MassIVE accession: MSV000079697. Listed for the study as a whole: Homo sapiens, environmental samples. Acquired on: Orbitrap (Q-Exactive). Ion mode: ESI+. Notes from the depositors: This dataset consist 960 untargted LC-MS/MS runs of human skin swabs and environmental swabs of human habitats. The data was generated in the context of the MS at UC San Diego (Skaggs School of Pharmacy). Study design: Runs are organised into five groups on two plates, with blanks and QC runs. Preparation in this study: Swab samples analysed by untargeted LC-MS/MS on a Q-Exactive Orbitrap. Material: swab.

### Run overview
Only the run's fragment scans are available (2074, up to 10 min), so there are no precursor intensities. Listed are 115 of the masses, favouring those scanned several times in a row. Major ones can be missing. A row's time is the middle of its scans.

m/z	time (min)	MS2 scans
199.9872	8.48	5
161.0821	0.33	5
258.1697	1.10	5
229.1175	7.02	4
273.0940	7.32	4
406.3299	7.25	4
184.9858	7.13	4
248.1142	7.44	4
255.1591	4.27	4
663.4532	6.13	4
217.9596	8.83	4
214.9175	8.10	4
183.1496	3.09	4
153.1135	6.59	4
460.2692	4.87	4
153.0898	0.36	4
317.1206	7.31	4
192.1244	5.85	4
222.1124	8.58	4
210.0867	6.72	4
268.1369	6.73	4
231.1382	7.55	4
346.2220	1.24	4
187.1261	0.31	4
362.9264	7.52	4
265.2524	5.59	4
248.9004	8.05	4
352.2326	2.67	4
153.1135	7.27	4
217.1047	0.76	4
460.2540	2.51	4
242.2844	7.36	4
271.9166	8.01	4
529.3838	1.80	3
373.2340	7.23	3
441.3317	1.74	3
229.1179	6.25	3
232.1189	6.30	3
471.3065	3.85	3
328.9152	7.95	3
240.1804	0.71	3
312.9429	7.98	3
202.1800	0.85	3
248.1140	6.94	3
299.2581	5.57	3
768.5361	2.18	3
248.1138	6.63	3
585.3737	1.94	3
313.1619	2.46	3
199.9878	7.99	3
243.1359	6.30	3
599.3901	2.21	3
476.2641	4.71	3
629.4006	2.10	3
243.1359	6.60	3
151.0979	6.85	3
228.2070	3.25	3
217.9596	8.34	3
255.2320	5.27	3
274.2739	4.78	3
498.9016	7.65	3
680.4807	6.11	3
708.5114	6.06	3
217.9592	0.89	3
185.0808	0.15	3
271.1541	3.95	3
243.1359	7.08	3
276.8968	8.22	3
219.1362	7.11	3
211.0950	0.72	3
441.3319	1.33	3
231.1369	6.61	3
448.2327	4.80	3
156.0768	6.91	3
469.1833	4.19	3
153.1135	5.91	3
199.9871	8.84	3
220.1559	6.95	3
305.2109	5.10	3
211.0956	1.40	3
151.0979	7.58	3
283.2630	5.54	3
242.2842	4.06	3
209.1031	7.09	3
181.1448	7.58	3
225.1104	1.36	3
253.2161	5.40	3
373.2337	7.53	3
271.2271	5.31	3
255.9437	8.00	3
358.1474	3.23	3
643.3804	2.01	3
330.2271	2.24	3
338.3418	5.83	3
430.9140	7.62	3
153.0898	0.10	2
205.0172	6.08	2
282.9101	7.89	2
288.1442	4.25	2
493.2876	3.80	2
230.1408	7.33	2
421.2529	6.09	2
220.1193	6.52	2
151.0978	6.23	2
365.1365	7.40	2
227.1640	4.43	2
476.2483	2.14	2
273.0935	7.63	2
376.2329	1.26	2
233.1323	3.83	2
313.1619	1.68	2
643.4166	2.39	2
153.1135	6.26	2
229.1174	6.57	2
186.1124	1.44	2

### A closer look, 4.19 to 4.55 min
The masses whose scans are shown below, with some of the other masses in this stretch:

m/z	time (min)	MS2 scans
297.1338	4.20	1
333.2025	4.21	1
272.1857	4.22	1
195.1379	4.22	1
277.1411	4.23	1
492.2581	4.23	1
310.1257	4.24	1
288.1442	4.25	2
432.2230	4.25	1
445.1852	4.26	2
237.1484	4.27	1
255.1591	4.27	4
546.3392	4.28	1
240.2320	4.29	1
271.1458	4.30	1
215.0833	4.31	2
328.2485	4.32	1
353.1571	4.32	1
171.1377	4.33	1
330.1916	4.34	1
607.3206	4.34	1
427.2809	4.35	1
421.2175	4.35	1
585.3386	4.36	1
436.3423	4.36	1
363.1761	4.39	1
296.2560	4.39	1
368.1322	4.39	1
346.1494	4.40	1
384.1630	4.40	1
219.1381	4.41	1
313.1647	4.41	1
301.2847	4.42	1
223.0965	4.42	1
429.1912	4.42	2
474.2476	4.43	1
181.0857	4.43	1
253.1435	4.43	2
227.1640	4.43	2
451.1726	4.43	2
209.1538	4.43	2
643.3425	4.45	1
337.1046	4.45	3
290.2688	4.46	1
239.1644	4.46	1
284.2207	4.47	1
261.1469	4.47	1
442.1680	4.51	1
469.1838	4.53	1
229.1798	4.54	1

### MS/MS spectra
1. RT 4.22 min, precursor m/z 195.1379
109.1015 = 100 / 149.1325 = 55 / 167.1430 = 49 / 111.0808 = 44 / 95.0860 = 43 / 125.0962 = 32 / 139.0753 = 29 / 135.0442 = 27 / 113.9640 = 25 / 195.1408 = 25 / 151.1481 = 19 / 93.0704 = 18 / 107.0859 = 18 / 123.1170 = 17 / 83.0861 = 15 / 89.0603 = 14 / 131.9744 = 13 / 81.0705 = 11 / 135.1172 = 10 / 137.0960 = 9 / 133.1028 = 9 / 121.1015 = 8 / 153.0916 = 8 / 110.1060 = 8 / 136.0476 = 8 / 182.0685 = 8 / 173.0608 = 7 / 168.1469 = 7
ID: Ion formula C12H19O2+; adduct and structure open. (p = 1.00)

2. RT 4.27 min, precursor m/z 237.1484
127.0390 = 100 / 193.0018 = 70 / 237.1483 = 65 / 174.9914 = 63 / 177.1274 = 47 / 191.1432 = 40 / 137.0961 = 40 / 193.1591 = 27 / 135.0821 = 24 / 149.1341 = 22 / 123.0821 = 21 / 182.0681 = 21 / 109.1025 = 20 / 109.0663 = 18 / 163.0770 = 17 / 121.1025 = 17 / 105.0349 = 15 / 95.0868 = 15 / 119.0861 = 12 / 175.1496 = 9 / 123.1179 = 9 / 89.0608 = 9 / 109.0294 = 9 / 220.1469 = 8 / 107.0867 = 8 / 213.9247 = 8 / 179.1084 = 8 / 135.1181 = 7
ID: Ion formula C14H21O3+; adduct and structure open. (p = 0.99)

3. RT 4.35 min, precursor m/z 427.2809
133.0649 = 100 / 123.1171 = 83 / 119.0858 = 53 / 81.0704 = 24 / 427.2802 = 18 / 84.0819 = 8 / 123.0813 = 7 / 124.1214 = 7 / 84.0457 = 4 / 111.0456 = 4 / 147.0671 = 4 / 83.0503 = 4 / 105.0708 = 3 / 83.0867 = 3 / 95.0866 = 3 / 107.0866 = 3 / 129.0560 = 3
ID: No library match. No formula scored well. Fragments with one fitting formula: 123.0813 C8H11O+, 119.0858 C9H11+, 81.0704 C6H9+.

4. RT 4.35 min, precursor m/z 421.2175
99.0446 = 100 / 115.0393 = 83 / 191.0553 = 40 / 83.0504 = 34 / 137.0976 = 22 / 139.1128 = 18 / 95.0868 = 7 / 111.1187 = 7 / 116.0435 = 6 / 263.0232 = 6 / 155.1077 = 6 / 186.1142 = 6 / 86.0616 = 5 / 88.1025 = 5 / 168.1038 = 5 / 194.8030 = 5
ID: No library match. No formula scored well. Fragments with one fitting formula: 155.1077 C9H15O2+, 139.1128 C9H15O+, 115.0393 C5H7O3+, 99.0446 C5H7O2+.

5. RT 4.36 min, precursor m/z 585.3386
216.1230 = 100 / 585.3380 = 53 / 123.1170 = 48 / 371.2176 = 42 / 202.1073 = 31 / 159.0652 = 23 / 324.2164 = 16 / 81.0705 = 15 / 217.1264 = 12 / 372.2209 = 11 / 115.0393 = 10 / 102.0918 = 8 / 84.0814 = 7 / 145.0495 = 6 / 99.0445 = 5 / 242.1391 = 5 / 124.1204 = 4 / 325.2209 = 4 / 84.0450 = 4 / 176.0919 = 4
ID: Best ion formula, uncertain: C29H49N2O10+. (p = 0.58)

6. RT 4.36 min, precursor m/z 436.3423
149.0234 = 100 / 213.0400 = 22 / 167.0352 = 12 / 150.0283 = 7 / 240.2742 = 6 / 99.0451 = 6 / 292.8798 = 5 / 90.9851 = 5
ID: Ion formula C26H46NO4+; adduct and structure open. This scan alone may not settle the call. (p = 0.91).
Chance of each structure for C26H42O4 [M+NH4]+:
Dinonyl phthalate, CCCCCCCCCOC(=O)c1ccccc1C(=O)OCCCCCCCCC 0.16
2-octadecoxycarbonylbenzoic acid, CCCCCCCCCCCCCCCCCCOC(=O)c1ccccc1C(=O)O 0.07
Octyl decyl phthalate, CCCCCCCCCCOC(=O)c1ccccc1C(=O)OCCCCCCCC 0.05
2-(11-methylheptadecoxycarbonyl)benzoic acid, CCCCCCC(C)CCCCCCCCCCOC(=O)c1ccccc1C(=O)O 0.03
Di(2,6-dimethyl-4-heptyl) phthalate, CC(C)CC(CC(C)C)OC(=O)c1ccccc1C(=O)OC(CC(C)C)CC(C)C 0.03
something else 0.66

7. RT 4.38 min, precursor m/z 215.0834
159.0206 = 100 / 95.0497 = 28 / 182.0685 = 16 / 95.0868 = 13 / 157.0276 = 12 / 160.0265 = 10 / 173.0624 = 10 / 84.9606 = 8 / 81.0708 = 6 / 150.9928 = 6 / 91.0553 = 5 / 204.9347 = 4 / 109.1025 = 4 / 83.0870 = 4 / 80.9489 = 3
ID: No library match. No formula scored well. Neutral losses: C4H8 to 159.0206. Fragments with one fitting formula: 95.0497 C6H7O+, 81.0708 C6H9+.

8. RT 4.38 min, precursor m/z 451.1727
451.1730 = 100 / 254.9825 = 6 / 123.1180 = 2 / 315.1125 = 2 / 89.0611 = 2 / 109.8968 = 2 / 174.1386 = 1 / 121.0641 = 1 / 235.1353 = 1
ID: Best ion formula, uncertain: C24H28NaO7+. This scan alone may not settle the call.

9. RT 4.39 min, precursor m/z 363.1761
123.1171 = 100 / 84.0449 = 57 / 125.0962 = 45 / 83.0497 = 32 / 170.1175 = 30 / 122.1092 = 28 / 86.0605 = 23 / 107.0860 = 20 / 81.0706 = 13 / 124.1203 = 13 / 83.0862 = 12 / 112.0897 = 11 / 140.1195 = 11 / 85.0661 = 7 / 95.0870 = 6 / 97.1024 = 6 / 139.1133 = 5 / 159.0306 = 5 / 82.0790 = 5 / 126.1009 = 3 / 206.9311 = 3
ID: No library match. Formula candidates: C15H27N2O8+ 0.40. Fragments with one fitting formula: 107.0860 C8H11+, 86.0605 C4H8NO+, 84.0449 C4H6NO+, 83.0497 C5H7O+, 81.0706 C6H9+.

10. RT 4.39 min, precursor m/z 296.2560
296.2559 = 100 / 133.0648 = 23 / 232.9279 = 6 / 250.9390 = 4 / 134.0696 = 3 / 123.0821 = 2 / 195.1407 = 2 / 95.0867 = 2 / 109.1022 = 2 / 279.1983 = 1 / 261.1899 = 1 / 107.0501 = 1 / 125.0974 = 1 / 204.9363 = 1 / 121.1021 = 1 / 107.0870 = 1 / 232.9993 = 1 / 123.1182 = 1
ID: Ion formula C16H35NNaO2+; adduct and structure open. This ion alone may not settle the call.

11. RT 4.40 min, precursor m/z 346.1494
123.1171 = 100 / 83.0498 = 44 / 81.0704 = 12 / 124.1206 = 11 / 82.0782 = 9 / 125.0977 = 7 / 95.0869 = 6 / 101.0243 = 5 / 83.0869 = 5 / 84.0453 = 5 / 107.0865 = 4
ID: Best ion formula, uncertain: C15H24NO8+. This spectrum alone may not be enough to confirm it. (p = 0.55)

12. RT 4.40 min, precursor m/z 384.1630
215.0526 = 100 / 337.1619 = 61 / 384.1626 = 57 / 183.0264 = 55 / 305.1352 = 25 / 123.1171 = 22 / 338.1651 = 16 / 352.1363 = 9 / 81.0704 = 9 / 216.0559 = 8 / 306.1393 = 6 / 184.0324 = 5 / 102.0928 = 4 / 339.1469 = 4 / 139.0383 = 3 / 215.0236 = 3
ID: Likely formula C16H27NO8 ([M+Na]+, ion C16H27NNaO8+). (p = 0.73)

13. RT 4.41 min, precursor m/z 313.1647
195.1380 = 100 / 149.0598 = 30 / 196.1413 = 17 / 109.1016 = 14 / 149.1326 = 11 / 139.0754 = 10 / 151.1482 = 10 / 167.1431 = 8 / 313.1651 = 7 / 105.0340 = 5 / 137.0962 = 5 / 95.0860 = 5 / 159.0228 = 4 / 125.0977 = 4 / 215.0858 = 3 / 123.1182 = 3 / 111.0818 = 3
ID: Likely formula C16H24O6 ([M+H]+, ion C16H25O6+). (p = 0.83)

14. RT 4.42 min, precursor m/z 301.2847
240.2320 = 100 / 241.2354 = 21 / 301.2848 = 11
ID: [M+H]+ of C17H36N2O2; probably lauramidopropyl dimethylamine oxide, CCCCCCCCCCCC(=O)NCCC[N+](C)(C)[O-] or a near isomer. (p = 0.76) Class: Fatty Acyls.

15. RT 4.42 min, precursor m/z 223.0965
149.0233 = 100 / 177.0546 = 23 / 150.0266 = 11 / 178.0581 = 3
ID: C12H14O4, seen as [M+H]+; assigned to Diethyl phthalate, CCOC(=O)c1ccccc1C(=O)OCC. (p = 0.92). Class: Benzene and substituted derivatives.
Chance of each structure for C12H14O4 [M+H]+:
Diethyl phthalate, CCOC(=O)c1ccccc1C(=O)OCC 0.92
something else 0.08

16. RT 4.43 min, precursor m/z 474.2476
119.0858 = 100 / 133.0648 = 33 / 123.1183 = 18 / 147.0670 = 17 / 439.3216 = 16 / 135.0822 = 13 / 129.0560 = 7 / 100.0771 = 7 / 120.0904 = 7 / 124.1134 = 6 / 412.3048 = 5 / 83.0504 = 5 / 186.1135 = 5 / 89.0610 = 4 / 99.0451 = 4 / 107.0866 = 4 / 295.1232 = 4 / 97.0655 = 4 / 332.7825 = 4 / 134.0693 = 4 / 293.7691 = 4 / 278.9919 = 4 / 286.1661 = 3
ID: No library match. No formula scored well. Fragments with one fitting formula: 147.0670 C7H7N4+, 119.0858 C9H11+.

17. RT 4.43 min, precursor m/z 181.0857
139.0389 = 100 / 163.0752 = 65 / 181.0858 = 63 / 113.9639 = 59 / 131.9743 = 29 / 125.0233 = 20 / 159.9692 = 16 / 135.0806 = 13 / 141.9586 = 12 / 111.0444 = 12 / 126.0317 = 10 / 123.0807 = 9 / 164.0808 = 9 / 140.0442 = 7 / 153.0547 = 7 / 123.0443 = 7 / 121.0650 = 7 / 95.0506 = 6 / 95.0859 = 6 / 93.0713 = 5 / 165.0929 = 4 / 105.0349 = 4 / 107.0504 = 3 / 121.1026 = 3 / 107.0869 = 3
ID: Ion formula C10H13O3+; adduct and structure open. Possibly formed in the source. (p = 0.95)

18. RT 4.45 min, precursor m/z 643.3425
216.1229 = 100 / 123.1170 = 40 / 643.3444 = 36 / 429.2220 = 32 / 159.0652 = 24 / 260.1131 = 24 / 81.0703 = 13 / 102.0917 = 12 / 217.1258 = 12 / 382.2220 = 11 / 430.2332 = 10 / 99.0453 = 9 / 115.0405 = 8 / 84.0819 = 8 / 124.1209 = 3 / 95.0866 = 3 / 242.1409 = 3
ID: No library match. No formula scored well. Fragments with one fitting formula: 102.0917 C5H12NO+, 81.0703 C6H9+.

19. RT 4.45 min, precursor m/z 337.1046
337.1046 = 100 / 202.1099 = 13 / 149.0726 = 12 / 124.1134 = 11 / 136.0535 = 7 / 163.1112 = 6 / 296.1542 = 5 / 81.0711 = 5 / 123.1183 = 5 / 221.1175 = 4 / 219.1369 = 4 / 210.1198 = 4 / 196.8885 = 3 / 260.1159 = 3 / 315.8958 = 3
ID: Ion formula C18H18NaO5+; adduct and structure open. This ion alone may not settle the call.

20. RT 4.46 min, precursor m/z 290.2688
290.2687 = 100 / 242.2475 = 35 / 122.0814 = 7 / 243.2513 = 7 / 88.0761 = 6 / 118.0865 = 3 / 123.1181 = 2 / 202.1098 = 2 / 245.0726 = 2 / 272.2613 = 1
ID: Likely formula C16H35NO3 ([M+H]+, ion C16H36NO3+). (p = 0.80). Class: Organonitrogen compounds.
Chance of each structure for C16H35NO3 [M+H]+:
N,N-bis(2-hydroxyethyl)dodecan-1-amine oxide, CCCCCCCCCCCC[N+]([O-])(CCO)CCO 0.46
something else 0.54

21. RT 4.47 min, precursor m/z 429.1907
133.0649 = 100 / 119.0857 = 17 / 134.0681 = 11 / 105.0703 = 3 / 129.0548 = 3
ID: Best ion formula, uncertain: C24H29O7+. (p = 0.88)

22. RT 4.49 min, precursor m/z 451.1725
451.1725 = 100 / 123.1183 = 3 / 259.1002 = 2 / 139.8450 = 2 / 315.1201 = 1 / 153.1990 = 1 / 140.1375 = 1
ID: Best ion formula, uncertain: C24H28NaO7+. This scan alone may not settle the call.

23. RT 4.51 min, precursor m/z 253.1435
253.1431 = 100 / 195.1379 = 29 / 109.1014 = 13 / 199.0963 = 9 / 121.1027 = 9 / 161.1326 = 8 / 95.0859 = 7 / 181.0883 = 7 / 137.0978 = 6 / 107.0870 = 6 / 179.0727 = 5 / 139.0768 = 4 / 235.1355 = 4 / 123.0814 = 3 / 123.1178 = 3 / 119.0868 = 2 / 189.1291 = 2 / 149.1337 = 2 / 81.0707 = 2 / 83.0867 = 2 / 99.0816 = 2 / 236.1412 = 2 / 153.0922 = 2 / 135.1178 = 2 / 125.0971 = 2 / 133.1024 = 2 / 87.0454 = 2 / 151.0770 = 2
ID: Best ion formula, uncertain: C14H21O4+. (p = 0.89)

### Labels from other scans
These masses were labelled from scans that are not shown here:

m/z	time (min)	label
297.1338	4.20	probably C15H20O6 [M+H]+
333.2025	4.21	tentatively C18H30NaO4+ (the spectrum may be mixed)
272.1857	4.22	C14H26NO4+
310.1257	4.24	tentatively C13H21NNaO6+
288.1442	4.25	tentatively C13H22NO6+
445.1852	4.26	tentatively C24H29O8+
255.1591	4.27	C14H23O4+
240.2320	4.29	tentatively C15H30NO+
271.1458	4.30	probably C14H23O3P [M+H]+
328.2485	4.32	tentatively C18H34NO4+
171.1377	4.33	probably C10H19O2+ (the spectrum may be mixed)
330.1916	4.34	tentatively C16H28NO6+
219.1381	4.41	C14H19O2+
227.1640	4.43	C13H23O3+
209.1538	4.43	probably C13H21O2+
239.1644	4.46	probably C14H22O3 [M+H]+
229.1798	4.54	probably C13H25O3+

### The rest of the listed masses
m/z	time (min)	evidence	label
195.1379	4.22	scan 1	C12H19O2+
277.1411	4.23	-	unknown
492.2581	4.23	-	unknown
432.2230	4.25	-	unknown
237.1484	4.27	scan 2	C14H21O3+
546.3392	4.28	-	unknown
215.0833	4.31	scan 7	unknown
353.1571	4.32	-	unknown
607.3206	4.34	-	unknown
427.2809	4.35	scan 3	unknown
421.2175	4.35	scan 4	unknown
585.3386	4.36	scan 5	tentatively C29H49N2O10+
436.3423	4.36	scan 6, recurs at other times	probably C26H46NO4+ (perhaps background, or a peak's tail)
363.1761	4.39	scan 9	unknown
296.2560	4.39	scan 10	probably C16H35NNaO2+
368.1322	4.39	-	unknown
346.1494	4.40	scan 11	tentatively C15H24NO8+
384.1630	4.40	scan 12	probably C16H27NO8 [M+Na]+
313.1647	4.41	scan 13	probably C16H24O6 [M+H]+
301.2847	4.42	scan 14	likely lauramidopropyl dimethylamine oxide or an isomer, C17H36N2O2 [M+H]+, usually a lab contaminant
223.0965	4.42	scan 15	Diethyl phthalate, C12H14O4 [M+H]+, usually a lab contaminant
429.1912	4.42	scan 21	tentatively C24H29O7+
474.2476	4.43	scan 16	unknown
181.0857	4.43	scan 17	probably C10H13O3+
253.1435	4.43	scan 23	tentatively C14H21O4+
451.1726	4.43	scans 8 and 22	tentatively C24H28NaO7+
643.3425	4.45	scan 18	unknown
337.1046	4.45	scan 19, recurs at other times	probably C18H18NaO5+ (perhaps background, or a peak's tail)
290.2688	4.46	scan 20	probably C16H35NO3 [M+H]+
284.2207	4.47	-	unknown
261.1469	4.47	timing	probably [M+Na]+ of the molecule that gives 239.1644 (C14H22O3)
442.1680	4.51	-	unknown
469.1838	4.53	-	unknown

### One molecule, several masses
- At 4.46 min, 2 masses probably come from one molecule, C14H22O3: 239.1644 [M+H]+ and 261.1469 [M+Na]+.